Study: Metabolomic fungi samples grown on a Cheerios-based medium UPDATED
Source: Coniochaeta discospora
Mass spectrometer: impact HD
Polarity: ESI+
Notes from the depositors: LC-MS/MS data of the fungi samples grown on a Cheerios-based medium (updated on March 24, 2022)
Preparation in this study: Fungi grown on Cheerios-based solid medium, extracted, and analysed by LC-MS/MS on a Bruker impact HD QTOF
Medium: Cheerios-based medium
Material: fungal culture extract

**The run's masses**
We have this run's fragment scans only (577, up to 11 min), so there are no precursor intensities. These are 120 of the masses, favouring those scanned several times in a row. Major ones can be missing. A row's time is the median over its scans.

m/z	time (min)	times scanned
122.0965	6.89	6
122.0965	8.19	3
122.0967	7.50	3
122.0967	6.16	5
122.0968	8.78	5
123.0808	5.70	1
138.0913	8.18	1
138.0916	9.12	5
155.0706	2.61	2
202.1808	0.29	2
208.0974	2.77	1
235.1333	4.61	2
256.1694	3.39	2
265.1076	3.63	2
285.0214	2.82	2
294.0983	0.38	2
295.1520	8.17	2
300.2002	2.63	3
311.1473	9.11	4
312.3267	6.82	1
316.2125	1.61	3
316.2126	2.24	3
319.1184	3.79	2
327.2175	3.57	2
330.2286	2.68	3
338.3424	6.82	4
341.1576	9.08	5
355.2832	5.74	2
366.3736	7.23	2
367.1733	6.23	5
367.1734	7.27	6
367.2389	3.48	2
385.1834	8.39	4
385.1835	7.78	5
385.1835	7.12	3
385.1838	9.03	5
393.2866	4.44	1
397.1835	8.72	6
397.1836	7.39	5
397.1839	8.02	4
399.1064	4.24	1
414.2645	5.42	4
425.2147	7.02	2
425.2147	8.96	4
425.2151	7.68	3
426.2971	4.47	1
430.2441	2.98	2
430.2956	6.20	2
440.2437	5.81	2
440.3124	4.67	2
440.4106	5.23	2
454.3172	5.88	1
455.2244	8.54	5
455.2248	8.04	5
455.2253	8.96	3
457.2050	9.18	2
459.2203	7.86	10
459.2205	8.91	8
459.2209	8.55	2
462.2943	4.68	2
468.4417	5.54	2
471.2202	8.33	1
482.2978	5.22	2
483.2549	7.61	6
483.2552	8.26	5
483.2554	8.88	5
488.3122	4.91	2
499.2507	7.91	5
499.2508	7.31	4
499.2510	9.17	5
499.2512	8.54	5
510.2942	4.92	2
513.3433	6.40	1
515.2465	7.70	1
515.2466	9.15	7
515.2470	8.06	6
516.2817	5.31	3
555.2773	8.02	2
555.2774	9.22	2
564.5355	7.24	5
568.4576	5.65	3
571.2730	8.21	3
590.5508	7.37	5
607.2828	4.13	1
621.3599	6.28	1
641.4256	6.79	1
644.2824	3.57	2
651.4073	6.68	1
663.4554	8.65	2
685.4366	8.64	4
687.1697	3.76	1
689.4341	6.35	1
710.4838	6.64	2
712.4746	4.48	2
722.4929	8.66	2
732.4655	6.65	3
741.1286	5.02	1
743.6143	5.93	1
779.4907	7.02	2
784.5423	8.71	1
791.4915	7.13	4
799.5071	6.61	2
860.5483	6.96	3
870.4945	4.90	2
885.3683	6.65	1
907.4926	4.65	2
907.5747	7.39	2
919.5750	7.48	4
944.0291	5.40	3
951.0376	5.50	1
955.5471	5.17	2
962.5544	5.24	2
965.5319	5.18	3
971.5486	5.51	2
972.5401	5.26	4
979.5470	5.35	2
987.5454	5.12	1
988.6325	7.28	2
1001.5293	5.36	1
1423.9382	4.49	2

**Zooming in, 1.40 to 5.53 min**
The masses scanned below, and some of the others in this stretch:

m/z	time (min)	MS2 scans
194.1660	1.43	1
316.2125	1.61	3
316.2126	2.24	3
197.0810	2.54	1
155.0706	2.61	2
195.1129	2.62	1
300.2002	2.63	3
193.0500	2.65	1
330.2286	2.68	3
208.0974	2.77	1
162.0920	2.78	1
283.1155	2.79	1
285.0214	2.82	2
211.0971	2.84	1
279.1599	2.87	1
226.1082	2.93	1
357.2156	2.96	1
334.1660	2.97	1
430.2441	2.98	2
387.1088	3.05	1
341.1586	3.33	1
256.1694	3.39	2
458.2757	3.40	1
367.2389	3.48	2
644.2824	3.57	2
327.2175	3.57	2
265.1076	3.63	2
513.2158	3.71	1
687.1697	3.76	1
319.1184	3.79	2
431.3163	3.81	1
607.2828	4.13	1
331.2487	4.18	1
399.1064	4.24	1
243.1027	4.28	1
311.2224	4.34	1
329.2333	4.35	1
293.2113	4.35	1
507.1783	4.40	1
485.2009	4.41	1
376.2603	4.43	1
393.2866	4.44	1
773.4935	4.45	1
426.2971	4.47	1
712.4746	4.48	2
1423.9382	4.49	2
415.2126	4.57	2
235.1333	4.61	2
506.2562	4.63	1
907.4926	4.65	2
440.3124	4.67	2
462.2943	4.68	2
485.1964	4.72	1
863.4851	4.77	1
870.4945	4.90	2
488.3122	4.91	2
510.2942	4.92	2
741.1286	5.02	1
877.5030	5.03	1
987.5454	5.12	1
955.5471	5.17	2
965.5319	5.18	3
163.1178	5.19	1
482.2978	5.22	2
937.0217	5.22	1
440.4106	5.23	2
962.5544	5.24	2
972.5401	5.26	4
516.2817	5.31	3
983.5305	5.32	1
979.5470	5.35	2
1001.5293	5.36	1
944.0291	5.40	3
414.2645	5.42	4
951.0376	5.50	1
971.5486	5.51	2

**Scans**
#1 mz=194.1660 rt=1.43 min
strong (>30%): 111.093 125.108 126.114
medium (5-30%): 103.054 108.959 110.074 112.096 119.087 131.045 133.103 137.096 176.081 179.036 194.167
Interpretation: Tentative composition C11H20N3+. This spectrum alone may not be enough to confirm it.
Assigned peaks: 103.054 C8H7+; 111.093 C6H11N2+ loss of C5H9N; 119.087 C9H11+ loss of C2H9N3; 125.108 C7H13N2+ loss of C4H7N; 133.103 C10H13+ loss of CH7N3; 194.167 C11H20N3+ (precursor)

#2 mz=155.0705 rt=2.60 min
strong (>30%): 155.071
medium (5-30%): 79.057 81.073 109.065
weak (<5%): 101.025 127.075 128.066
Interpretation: The ion is C8H11O3+. A better scan would help confirm this.

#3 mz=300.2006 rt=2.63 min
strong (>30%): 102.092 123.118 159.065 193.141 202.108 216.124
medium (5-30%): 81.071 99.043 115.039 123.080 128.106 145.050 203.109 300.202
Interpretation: Probably not a sample metabolite as such: magnesium adduct ion, MgC12H31NO4Na+.

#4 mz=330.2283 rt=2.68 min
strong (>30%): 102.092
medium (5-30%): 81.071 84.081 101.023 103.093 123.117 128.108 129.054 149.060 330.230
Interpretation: Ion C17H32NO5+, likely [M+H]+ of C17H31NO5; structure open.
Ranked candidates for C17H31NO5 [M+H]+: CCOC(=O)CCC(=O)OC1CC(C)(C)N(CCO)C(C)(C)C1 (in silico): 19%; other: 81%
Assigned peaks: 81.071 C6H9+; 84.081 C5H10N+; 101.023 C4H5O3+; 102.092 C5H12NO+; 123.117 C9H15+; 128.108 C7H14NO+; 149.060 C9H9O2+; 330.230 C17H32NO5+ (precursor)

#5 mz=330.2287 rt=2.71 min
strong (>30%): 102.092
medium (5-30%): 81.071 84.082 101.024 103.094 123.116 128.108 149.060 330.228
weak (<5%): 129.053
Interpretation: Ion C17H32NO5+, likely [M+H]+ of C17H31NO5; structure open.
Ranked candidates for C17H31NO5 [M+H]+: CCOC(=O)CCC(=O)OC1CC(C)(C)N(CCO)C(C)(C)C1 (in silico): 19%; other: 81%
Assigned peaks: 81.071 C6H9+; 84.082 C5H10N+; 101.024 C4H5O3+; 102.092 C5H12NO+; 123.116 C9H15+; 128.108 C7H14NO+; 149.060 C9H9O2+; 330.228 C17H32NO5+ (precursor)

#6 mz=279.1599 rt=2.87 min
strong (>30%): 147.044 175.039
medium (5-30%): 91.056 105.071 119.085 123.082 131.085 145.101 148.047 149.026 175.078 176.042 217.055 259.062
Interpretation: Ion C16H23O4+, likely [M+H]+ of C16H22O4; structure open. Much of the strong signal is not assigned to this ion.

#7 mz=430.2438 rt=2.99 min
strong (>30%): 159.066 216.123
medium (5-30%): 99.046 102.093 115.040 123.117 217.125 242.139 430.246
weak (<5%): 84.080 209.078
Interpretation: [M+H]+ of C21H35NO8, probably COC(=O)CCC(=O)OCCN1C(C)(C)CC(OC(=O)CCC(=O)OC)CC1(C)C. Class: Carboxylic acids and derivatives.
Ranked candidates for C21H35NO8 [M+H]+: COC(=O)CCC(=O)OCCN1C(C)(C)CC(OC(=O)CCC(=O)OC)CC1(C)C: 78%; other: 22%
Assigned peaks: 84.080 C5H10N+ tetrahydropyridinium (piperidine type); 115.040 C5H7O3+ (piece *C(=O)CCC(=O)OC); 123.117 C9H15+; 159.066 C7H11O4+ (piece *CCOC(=O)CCC(=O)OC); 216.123 C10H18NO4+; 242.139 C12H20NO4+; 430.246 C21H36NO8+ (precursor)

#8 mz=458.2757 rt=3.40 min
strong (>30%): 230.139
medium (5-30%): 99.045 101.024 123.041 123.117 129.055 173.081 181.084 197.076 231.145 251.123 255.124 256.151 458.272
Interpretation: Ion C23H40NO8+, likely [M+H]+ of C23H39NO8; structure open.
Ranked candidates for C23H39NO8 [M+H]+: CCOC(=O)CCC(=O)OCCN1C(C)(C)CC(OC(=O)CCC(=O)OCC)CC1(C)C (in silico): 22%; other: 78%
Assigned peaks: 99.045 C5H7O2+; 101.024 C4H5O3+; 123.117 C9H15+; 129.055 C6H9O3+; 173.081 C8H13O4+; 230.139 C11H20NO4+; 255.124 C13H19O5+

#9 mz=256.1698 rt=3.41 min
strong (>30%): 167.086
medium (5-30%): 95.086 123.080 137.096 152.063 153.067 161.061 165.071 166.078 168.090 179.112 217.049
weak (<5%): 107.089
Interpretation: Tentative composition C17H22NO+.
Assigned peaks: 95.086 C7H11+; 137.096 C9H13O+; 152.063 C12H8+•; 167.086 C13H11+ loss of C4H11NO

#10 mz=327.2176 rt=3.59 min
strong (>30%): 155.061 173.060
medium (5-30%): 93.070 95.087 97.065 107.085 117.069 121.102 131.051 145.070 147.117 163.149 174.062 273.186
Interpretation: Ion C18H31O5+, likely [M+H]+ of C18H30O5; structure open. A better scan would help confirm this.
Ranked candidates for C18H30O5 [M+H]+: CC1C(O)C=C2CCCCC2C1CCC(O)CC(O)CC(=O)O: 11%; 3,5-dihydroxy-12-(6-methyloxan-2-yl)dodeca-6,9-dienoic acid, CC1CCCC(CCC=CCC=CC(O)CC(O)CC(=O)O)O1: 4%; other: 85%
Assigned peaks: 93.070 C7H9+; 95.087 C7H11+; 97.065 C6H9O+; 121.102 C9H13+; 147.117 C11H15+; 163.149 C12H19+; 173.060 C11H9O2+; 273.186 C18H25O2+ loss of 3 H2O

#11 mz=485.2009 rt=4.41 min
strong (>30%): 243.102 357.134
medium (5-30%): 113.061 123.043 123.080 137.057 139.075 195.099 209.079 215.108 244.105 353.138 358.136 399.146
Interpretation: Tentative composition C23H33O11+.
Assigned peaks: 113.061 C6H9O2+; 139.075 C8H11O2+; 215.108 C14H15O2+; 243.102 C15H15O3+; 353.138 C21H21O5+; 357.134 C20H21O6+; 399.146 C22H23O7+

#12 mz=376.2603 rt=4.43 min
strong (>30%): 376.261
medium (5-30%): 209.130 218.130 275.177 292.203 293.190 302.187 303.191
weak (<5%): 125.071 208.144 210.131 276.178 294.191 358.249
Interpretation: [M+H]+ of C21H33N3O3, probably CC(C)(C)C(=O)Nc1cc(NC(=O)C(C)(C)C)cc(NC(=O)C(C)(C)C)c1. Class: Benzene and substituted derivatives.
Ranked candidates for C21H33N3O3 [M+H]+: CC(C)(C)C(=O)Nc1cc(NC(=O)C(C)(C)C)cc(NC(=O)C(C)(C)C)c1: 71%; other: 29%
Assigned peaks: 125.071 C6H9N2O+; 208.144 C11H18N3O+; 209.130 C11H17N2O2+; 218.130 C12H16N3O+; 275.177 C16H23N2O2+ (piece *c1cc(NC(=O)C(C)(C)C)cc(NC(=O)C(C)(C)C)c1); 292.203 C16H26N3O2+ (piece *Nc1cc(NC(=O)C(C)(C)C)cc(NC(=O)C(C)(C)C)c1); 302.187 C17H24N3O2+ loss of C4H10O; 358.249 C21H32N3O2+ loss of H2O; 376.261 C21H34N3O3+ (precursor)

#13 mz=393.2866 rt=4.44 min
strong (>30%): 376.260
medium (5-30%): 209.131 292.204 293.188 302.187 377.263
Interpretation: Elutes with scan 12, and together they fit one molecule, C21H33N3O3, as [M+H]+ there and [M+NH4]+ here. [M+NH4]+ of C21H33N3O3; best candidate, uncertain: CC(C)(C)C(=O)Nc1cc(NC(=O)C(C)(C)C)cc(NC(=O)C(C)(C)C)c1. Class: Benzene and substituted derivatives.
Ranked candidates for C21H33N3O3 [M+NH4]+: CC(C)(C)C(=O)Nc1cc(NC(=O)C(C)(C)C)cc(NC(=O)C(C)(C)C)c1: 67%; N-[3,5-bis(2-methylbutanoylamino)phenyl]-2-methylbutanamide, CCC(C)C(=O)Nc1cc(NC(=O)C(C)CC)cc(NC(=O)C(C)CC)c1: 5%; other: 28%
Assigned peaks: 292.204 C16H26N3O2+; 293.188 C16H25N2O3+; 302.187 C19H26O3+•; 376.260 C21H34N3O3+ loss of NH3

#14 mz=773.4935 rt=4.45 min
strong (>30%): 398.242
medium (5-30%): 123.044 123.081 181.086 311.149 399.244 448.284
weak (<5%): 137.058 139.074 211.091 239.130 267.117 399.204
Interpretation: Appears at about the same time as scan 12, and together they fit one molecule, C21H33N3O3, as [M+H]+ there and [2M+Na]+ here. [2M+Na]+ of C21H33N3O3; best candidate, uncertain: CC(C)(C)C(=O)Nc1cc(NC(=O)C(C)(C)C)cc(NC(=O)C(C)(C)C)c1. Class: Benzene and substituted derivatives. This ion alone may not settle the call.
Assigned peaks: 181.086 C10H13O3+

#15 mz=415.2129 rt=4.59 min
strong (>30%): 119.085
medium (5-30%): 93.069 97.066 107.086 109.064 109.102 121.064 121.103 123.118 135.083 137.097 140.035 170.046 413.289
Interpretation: Tentative composition C24H31O6+.
Assigned peaks: 97.066 C6H9O+; 107.086 C8H11+; 109.064 C7H9O+; 109.102 C8H13+; 119.085 C9H11+; 121.064 C8H9O+; 123.118 C9H15+; 137.097 C9H13O+

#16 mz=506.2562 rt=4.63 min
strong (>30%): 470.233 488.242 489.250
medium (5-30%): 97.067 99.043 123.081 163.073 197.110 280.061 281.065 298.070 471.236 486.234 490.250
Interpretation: Not annotated.

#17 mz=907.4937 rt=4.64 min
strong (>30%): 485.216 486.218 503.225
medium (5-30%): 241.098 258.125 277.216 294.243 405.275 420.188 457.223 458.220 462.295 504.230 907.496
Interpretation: [M+H]+ of C46H66N8O11; probably Aselacin C, CCCCCC=CC=CC(=O)CCCCCCCC(=O)NC(CCC(N)=O)C(=O)NC1C(=O)NCCC(=O)NC(Cc2c[nH]c3ccccc23)C(=O)NC(CO)C(=O)NCC(=O)OC1C or a near isomer. Class: Peptidomimetics.
Assigned peaks: 241.098 C14H13N2O2+; 258.125 C14H16N3O2+; 294.243 C18H32NO2+; 907.496 C46H67N8O11+ (precursor)

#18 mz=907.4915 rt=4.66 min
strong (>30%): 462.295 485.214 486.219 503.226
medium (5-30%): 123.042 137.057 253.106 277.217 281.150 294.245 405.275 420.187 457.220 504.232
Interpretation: Ion C46H67N8O11+, likely [M+H]+ of C46H66N8O11; structure open. Class: Peptidomimetics.
Ranked candidates for C46H66N8O11 [M+H]+: Aselacin C, CCCCCC=CC=CC(=O)CCCCCCCC(=O)NC(CCC(N)=O)C(=O)NC1C(=O)NCCC(=O)NC(Cc2c[nH]c3ccccc23)C(=O)NC(CO)C(=O)NCC(=O)OC1C: 40%; CCCCCC=CC=CC(=O)CCCCCCCC(=O)NC(CCC(N)=O)C(=O)NC1C(=O)NCC(O)C(=O)NC(Cc2c[nH]c3ccccc23)C(=O)NC(C)C(=O)NCC(=O)OC1C (in silico): 3%; other: 57%
Assigned peaks: 277.217 C18H29O2+; 294.245 C18H32NO2+

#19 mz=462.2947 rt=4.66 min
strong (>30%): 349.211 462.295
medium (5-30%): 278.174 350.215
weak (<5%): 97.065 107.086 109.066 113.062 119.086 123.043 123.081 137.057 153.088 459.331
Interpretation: Ion C23H41N3NaO5+, likely [M+Na]+ of C23H41N3O5; structure open. A better scan would help confirm this.
Assigned peaks: 97.065 C6H9O+; 107.086 C8H11+; 109.066 C7H9O+; 119.086 C9H11+; 462.295 C23H41N3NaO5+ (precursor)

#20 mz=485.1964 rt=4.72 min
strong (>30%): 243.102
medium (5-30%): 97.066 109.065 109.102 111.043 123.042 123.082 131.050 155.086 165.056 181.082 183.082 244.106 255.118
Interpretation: Possibly a dimer of the ion at 243.102. By mass alone: 155.086 C12H11+, 109.102 C8H13+, 97.066 C6H9O+.

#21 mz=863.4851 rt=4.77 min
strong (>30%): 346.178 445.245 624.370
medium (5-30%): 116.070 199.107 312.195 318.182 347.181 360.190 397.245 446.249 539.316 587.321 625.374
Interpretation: By mass alone: 116.070 C5H10NO2+.

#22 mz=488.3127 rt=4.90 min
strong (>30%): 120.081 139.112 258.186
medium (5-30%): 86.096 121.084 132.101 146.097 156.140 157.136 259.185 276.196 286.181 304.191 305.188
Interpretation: Tentatively Beauveriolide III, CCCCC(C)C1CC(O)=NC(Cc2ccccc2)C(O)=NC(C)C(O)=NC(C(C)CC)C(=O)O1 or a related isomer (C27H41N3O5, [M+H]+).
Ranked candidates for C27H41N3O5 [M+H]+: Beauveriolide III, CCCCC(C)C1CC(O)=NC(Cc2ccccc2)C(O)=NC(C)C(O)=NC(C(C)CC)C(=O)O1: 23%; Beauverolide I, CCCCC(C)C1CC(=O)NC(Cc2ccccc2)C(=O)NC(C)C(=O)NC(CC(C)C)C(=O)O1: 13%; other: 64%
Assigned peaks: 86.096 C5H12N+; 120.081 C8H10N+; 132.101 C6H14NO2+; 139.112 C9H15O+; 146.097 C10H12N+; 258.186 C17H24NO+; 276.196 C17H26NO2+; 286.181 C18H24NO2+; 304.191 C18H26NO3+; 305.188 C17H25N2O3+

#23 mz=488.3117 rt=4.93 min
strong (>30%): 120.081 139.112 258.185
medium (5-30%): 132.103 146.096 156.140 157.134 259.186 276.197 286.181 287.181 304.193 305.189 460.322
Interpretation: Tentatively Beauveriolide III, CCCCC(C)C1CC(O)=NC(Cc2ccccc2)C(O)=NC(C)C(O)=NC(C(C)CC)C(=O)O1 or a related isomer (C27H41N3O5, [M+H]+).
Ranked candidates for C27H41N3O5 [M+H]+: Beauveriolide III, CCCCC(C)C1CC(O)=NC(Cc2ccccc2)C(O)=NC(C)C(O)=NC(C(C)CC)C(=O)O1: 23%; Beauverolide I, CCCCC(C)C1CC(=O)NC(Cc2ccccc2)C(=O)NC(C)C(=O)NC(CC(C)C)C(=O)O1: 13%; other: 64%
Assigned peaks: 120.081 C8H10N+; 132.103 C6H14NO2+; 139.112 C9H15O+; 146.096 C10H12N+; 157.134 C8H17N2O+; 258.185 C17H24NO+; 276.197 C17H26NO2+; 286.181 C18H24NO2+; 304.193 C18H26NO3+

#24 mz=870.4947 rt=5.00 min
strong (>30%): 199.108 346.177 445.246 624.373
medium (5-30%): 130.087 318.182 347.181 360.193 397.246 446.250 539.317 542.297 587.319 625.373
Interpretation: By mass alone: 130.087 C6H12NO2+.

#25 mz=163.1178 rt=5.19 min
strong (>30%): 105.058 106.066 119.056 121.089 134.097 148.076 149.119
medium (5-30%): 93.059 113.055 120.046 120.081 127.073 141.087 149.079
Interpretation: Not annotated.

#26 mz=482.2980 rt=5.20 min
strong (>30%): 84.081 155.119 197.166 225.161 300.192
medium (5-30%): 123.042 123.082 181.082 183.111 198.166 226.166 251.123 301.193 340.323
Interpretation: Ion C23H40N5O6+, likely [M+H]+ of C23H39N5O6; structure open.
Assigned peaks: 84.081 C5H10N+; 155.119 C8H15N2O+; 181.082 C5H13N2O5+; 183.111 C7H13N5O+•; 197.166 C11H21N2O+; 225.161 C12H21N2O2+; 300.192 C14H26N3O4+

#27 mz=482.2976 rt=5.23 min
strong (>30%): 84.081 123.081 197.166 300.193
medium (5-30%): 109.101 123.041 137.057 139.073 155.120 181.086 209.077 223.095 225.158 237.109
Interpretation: Ion C23H40N5O6+, likely [M+H]+ of C23H39N5O6; structure open. A better scan would help confirm this.
Assigned peaks: 84.081 C5H10N+; 109.101 C8H13+; 139.073 C6H9N3O+•; 181.086 C10H13O3+; 197.166 C11H21N2O+; 223.095 C10H13N3O3+•; 225.158 C10H19N5O+•; 237.109 C8H17N2O6+; 300.193 C14H26N3O4+

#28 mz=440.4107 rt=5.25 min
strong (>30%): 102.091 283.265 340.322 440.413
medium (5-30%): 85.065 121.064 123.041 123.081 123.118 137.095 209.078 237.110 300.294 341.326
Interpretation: Tentative composition C27H54NO3+.
Assigned peaks: 85.065 C5H9O+; 102.091 C5H12NO+; 123.118 C9H15+; 137.095 C9H13O+; 283.265 C18H35O2+; 340.322 C21H42NO2+; 440.413 C27H54NO3+ (precursor)

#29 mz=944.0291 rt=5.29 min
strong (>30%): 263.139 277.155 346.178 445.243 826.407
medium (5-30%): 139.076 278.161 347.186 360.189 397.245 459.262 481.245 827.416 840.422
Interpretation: No confident match or formula.

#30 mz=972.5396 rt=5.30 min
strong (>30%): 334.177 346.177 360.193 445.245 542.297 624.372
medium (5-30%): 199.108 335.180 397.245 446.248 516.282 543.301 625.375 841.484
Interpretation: No confident match or formula.

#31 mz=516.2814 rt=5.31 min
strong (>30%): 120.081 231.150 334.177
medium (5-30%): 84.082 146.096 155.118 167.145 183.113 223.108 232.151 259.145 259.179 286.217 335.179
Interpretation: Ion C26H38N5O6+, likely [M+H]+ of C26H37N5O6; structure open.
Assigned peaks: 84.082 C5H10N+; 120.081 C8H10N+; 146.096 C10H12N+; 155.118 C8H15N2O+; 183.113 C9H15N2O2+; 223.108 C11H15N2O3+; 231.150 C14H19N2O+; 259.145 C15H19N2O2+; 286.217 C19H28NO+; 334.177 C17H24N3O4+

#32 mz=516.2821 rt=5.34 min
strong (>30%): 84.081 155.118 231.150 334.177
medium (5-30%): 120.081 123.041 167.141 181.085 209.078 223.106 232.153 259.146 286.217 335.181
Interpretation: Ion C26H38N5O6+, likely [M+H]+ of C26H37N5O6; structure open.
Assigned peaks: 84.081 C5H10N+; 120.081 C8H10N+; 155.118 C8H15N2O+; 231.150 C14H19N2O+; 259.146 C15H19N2O2+; 286.217 C19H28NO+; 334.177 C17H24N3O4+

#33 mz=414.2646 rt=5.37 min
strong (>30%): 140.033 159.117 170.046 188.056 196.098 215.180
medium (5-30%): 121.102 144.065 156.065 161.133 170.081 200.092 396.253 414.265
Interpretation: Ion C25H36NO4+, likely [M+H]+ of C25H35NO4; structure open.
Ranked candidates for C25H35NO4 [M+H]+: Phomasetin, CC=CC=CC1C(C)=CC2CC(C)CCC2C1(C)C(O)=C1C(=O)C(CO)N(C)C1=O: 48%; Coniosetin, CC=CC=CC1C(C)=CC2CC(C)CCC2C1(C)C(O)=C1C(=O)C(C(C)O)N=C1O: 16%; other: 36%
Assigned peaks: 121.102 C9H13+; 140.033 C6H6NO3+; 144.065 C6H10NO3+; 156.065 C7H10NO3+; 159.117 C12H15+; 161.133 C12H17+; 170.046 C7H8NO4+; 170.081 C8H12NO3+; 196.098 C10H14NO3+; 200.092 C9H14NO4+; 215.180 C16H23+; 396.253 C25H34NO3+ loss of H2O; 414.265 C25H36NO4+ (precursor)

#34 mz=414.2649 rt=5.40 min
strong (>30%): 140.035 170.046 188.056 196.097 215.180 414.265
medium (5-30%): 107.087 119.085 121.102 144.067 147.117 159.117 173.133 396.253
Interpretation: Ion C25H36NO4+, likely [M+H]+ of C25H35NO4; structure open.
Ranked candidates for C25H35NO4 [M+H]+: Phomasetin, CC=CC=CC1C(C)=CC2CC(C)CCC2C1(C)C(O)=C1C(=O)C(CO)N(C)C1=O: 48%; Coniosetin, CC=CC=CC1C(C)=CC2CC(C)CCC2C1(C)C(O)=C1C(=O)C(C(C)O)N=C1O: 16%; other: 36%
Assigned peaks: 107.087 C8H11+; 119.085 C9H11+; 121.102 C9H13+; 140.035 C6H6NO3+; 144.067 C6H10NO3+; 147.117 C11H15+; 159.117 C12H15+; 170.046 C7H8NO4+; 173.133 C13H17+; 196.097 C10H14NO3+; 215.180 C16H23+; 396.253 C25H34NO3+ loss of H2O; 414.265 C25H36NO4+ (precursor)

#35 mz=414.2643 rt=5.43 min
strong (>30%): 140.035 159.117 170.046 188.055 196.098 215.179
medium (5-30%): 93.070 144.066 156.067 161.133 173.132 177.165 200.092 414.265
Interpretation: Ion C25H36NO4+, likely [M+H]+ of C25H35NO4; structure open.
Ranked candidates for C25H35NO4 [M+H]+: Phomasetin, CC=CC=CC1C(C)=CC2CC(C)CCC2C1(C)C(O)=C1C(=O)C(CO)N(C)C1=O: 48%; Coniosetin, CC=CC=CC1C(C)=CC2CC(C)CCC2C1(C)C(O)=C1C(=O)C(C(C)O)N=C1O: 16%; other: 36%
Assigned peaks: 93.070 C7H9+; 140.035 C6H6NO3+; 144.066 C6H10NO3+; 156.067 C7H10NO3+; 159.117 C12H15+; 161.133 C12H17+; 170.046 C7H8NO4+; 173.132 C13H17+; 177.165 C13H21+; 196.098 C10H14NO3+; 200.092 C9H14NO4+; 215.179 C16H23+; 414.265 C25H36NO4+ (precursor)

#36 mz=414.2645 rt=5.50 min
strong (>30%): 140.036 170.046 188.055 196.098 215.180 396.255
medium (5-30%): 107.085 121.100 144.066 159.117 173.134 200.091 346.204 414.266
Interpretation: Ion C25H36NO4+, likely [M+H]+ of C25H35NO4; structure open.
Ranked candidates for C25H35NO4 [M+H]+: Phomasetin, CC=CC=CC1C(C)=CC2CC(C)CCC2C1(C)C(O)=C1C(=O)C(CO)N(C)C1=O: 48%; Coniosetin, CC=CC=CC1C(C)=CC2CC(C)CCC2C1(C)C(O)=C1C(=O)C(C(C)O)N=C1O: 16%; other: 36%
Assigned peaks: 107.085 C8H11+; 140.036 C6H6NO3+; 144.066 C6H10NO3+; 159.117 C12H15+; 170.046 C7H8NO4+; 173.134 C13H17+; 196.098 C10H14NO3+; 200.091 C9H14NO4+; 215.180 C16H23+; 346.204 C20H28NO4+ loss of C5H8; 396.255 C25H34NO3+ loss of H2O; 414.266 C25H36NO4+ (precursor)

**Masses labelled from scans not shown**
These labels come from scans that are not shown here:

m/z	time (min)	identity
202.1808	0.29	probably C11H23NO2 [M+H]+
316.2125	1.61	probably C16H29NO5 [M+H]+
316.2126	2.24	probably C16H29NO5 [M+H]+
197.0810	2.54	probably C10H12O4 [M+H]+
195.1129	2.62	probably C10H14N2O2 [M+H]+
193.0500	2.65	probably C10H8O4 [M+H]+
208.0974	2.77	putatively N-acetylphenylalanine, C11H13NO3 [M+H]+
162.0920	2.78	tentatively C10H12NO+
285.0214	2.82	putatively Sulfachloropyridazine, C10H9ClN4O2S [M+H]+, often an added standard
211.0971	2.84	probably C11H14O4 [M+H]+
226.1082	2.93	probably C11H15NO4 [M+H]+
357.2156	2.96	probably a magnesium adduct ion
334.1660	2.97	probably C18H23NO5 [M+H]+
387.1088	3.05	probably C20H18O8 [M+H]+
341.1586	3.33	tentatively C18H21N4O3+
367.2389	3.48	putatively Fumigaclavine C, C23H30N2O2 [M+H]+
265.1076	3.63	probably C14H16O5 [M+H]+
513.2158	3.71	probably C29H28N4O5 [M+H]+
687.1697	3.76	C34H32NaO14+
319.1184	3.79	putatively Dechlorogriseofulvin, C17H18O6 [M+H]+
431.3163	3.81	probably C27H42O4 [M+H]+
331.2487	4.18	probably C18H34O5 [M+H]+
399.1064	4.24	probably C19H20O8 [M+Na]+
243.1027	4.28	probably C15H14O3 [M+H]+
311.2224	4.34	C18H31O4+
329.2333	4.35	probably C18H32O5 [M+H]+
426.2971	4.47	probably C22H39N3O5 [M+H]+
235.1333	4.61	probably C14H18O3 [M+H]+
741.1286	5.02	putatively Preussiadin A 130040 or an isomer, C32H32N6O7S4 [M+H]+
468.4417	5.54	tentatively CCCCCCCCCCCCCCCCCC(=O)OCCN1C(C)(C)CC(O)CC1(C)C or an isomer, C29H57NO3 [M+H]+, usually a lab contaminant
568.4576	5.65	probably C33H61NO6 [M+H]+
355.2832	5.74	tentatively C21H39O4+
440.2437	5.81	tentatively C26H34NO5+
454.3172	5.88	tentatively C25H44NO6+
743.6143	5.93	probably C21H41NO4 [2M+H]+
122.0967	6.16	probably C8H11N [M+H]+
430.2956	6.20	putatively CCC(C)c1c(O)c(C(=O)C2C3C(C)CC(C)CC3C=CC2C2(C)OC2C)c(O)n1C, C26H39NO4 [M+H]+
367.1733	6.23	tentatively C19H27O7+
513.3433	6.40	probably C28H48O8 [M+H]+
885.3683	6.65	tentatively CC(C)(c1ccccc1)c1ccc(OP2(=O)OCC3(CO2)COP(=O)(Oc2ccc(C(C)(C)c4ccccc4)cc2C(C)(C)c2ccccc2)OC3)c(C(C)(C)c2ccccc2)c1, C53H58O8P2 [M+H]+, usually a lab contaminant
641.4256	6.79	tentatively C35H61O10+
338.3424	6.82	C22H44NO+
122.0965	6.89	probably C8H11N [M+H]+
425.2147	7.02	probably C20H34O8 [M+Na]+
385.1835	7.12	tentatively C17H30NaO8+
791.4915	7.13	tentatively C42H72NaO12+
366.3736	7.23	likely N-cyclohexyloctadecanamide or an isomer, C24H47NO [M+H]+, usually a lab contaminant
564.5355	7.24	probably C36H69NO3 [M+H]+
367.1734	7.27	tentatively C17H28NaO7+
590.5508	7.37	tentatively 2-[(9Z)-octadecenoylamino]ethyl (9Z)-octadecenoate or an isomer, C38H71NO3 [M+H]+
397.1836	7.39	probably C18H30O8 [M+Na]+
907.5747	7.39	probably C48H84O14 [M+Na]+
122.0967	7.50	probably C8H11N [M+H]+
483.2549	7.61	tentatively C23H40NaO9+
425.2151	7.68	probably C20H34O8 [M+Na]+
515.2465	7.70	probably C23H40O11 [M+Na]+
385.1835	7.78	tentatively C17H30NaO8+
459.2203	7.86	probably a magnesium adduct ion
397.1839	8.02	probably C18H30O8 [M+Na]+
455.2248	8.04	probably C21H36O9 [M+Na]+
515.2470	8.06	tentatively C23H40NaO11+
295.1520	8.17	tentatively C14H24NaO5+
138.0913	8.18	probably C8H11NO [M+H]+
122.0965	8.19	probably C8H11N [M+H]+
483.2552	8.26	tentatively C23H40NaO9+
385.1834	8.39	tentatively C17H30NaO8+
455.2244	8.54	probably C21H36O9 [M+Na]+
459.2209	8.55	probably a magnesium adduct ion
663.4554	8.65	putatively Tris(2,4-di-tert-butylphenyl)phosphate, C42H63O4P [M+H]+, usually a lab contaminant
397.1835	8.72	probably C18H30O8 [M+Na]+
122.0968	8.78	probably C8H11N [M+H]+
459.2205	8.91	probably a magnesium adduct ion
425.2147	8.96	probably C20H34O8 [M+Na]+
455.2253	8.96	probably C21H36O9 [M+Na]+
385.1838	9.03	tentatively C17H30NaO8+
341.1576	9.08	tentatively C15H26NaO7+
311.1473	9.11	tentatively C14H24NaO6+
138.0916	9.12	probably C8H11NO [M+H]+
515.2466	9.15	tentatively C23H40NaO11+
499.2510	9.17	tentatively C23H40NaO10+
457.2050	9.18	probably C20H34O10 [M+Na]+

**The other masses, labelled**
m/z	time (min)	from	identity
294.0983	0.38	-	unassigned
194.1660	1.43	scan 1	tentatively C11H20N3+
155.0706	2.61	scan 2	probably C8H11O3+
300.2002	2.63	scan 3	probably a magnesium adduct ion
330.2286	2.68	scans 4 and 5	probably C17H31NO5 [M+H]+
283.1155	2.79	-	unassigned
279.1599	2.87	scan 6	probably C16H22O4 [M+H]+ (the spectrum may be mixed)
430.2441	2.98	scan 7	likely COC(=O)CCC(=O)OCCN1C(C)(C)CC(OC(=O)CCC(=O)OC)CC1(C)C, C21H35NO8 [M+H]+, usually a lab contaminant
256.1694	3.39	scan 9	tentatively C17H22NO+
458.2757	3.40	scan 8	probably C23H39NO8 [M+H]+
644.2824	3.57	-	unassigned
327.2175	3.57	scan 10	probably C18H30O5 [M+H]+
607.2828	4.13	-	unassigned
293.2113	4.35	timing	probably [M+H-2H2O]+ of the molecule that gives 329.2333 (C18H32O5)
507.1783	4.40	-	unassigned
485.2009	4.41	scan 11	tentatively C23H33O11+
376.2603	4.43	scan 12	likely CC(C)(C)C(=O)Nc1cc(NC(=O)C(C)(C)C)cc(NC(=O)C(C)(C)C)c1, C21H33N3O3 [M+H]+, usually a lab contaminant
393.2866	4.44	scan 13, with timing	probably [M+NH4]+ of the molecule that gives 376.2603 (C21H33N3O3), usually a lab contaminant
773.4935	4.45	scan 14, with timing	probably [2M+Na]+ of the molecule that gives 376.2603 (C21H33N3O3), usually a lab contaminant
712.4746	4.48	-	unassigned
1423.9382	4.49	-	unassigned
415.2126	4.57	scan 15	tentatively C24H31O6+
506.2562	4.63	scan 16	unassigned
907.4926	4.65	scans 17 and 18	likely Aselacin C or an isomer, C46H66N8O11 [M+H]+
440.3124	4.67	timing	probably [M+H]+ of the molecule that gives 462.2943 (C23H41N3O5)
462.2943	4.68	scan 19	probably C23H41N3O5 [M+Na]+
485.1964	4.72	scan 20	unassigned
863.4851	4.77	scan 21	unassigned
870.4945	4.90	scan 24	unassigned
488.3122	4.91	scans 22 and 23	tentatively Beauveriolide III or an isomer, C27H41N3O5 [M+H]+
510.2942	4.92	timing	probably [M+Na]+ of the molecule that gives 488.3122 (tentatively Beauveriolide III or an isomer)
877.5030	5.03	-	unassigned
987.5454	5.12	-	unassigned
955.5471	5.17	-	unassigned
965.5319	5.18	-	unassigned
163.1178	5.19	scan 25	unassigned
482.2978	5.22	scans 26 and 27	probably C23H39N5O6 [M+H]+
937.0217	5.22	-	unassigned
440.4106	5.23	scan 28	tentatively C27H54NO3+
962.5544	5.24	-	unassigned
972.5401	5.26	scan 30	unassigned
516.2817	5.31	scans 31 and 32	probably C26H37N5O6 [M+H]+
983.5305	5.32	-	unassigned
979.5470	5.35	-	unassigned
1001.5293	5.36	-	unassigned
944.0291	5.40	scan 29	unassigned
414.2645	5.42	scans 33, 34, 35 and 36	probably C25H35NO4 [M+H]+
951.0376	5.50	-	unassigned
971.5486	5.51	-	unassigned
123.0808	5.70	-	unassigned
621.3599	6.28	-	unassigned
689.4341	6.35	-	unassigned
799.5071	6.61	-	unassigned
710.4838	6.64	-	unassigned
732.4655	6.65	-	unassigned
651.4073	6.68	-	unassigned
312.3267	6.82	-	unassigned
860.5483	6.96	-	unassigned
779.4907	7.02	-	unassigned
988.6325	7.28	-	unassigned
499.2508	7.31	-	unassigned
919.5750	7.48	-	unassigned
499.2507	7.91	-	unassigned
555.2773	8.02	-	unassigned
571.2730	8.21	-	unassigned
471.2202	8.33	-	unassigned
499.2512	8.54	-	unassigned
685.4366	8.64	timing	probably [M+Na]+ of the molecule that gives 663.4554 (putatively Tris(2,4-di-tert-butylphenyl)phosphate), usually a lab contaminant
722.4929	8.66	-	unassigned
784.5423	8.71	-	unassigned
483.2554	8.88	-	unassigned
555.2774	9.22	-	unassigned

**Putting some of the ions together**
- At 4.35 min, 2 masses probably come from one molecule, C18H32O5: 329.2333 [M+H]+ and 293.2113 [M+H-2H2O]+.
- At 4.43 min, 3 masses probably come from one molecule, likely CC(C)(C)C(=O)Nc1cc(NC(=O)C(C)(C)C)cc(NC(=O)C(C)(C)C)c1 (C21H33N3O3), usually a lab contaminant: 376.2603 [M+H]+, 393.2866 [M+NH4]+ and 773.4935 [2M+Na]+.
- At 4.68 min, 2 masses probably come from one molecule, C23H41N3O5: 462.2943 [M+Na]+ and 440.3124 [M+H]+.
- At 4.91 min, 2 masses probably come from one molecule, tentatively Beauveriolide III or an isomer (C27H41N3O5): 488.3122 [M+H]+ and 510.2942 [M+Na]+.
- At 8.65 min, 2 masses probably come from one molecule, putatively Tris(2,4-di-tert-butylphenyl)phosphate (C42H63O4P), usually a lab contaminant: 663.4554 [M+H]+ and 685.4366 [M+Na]+.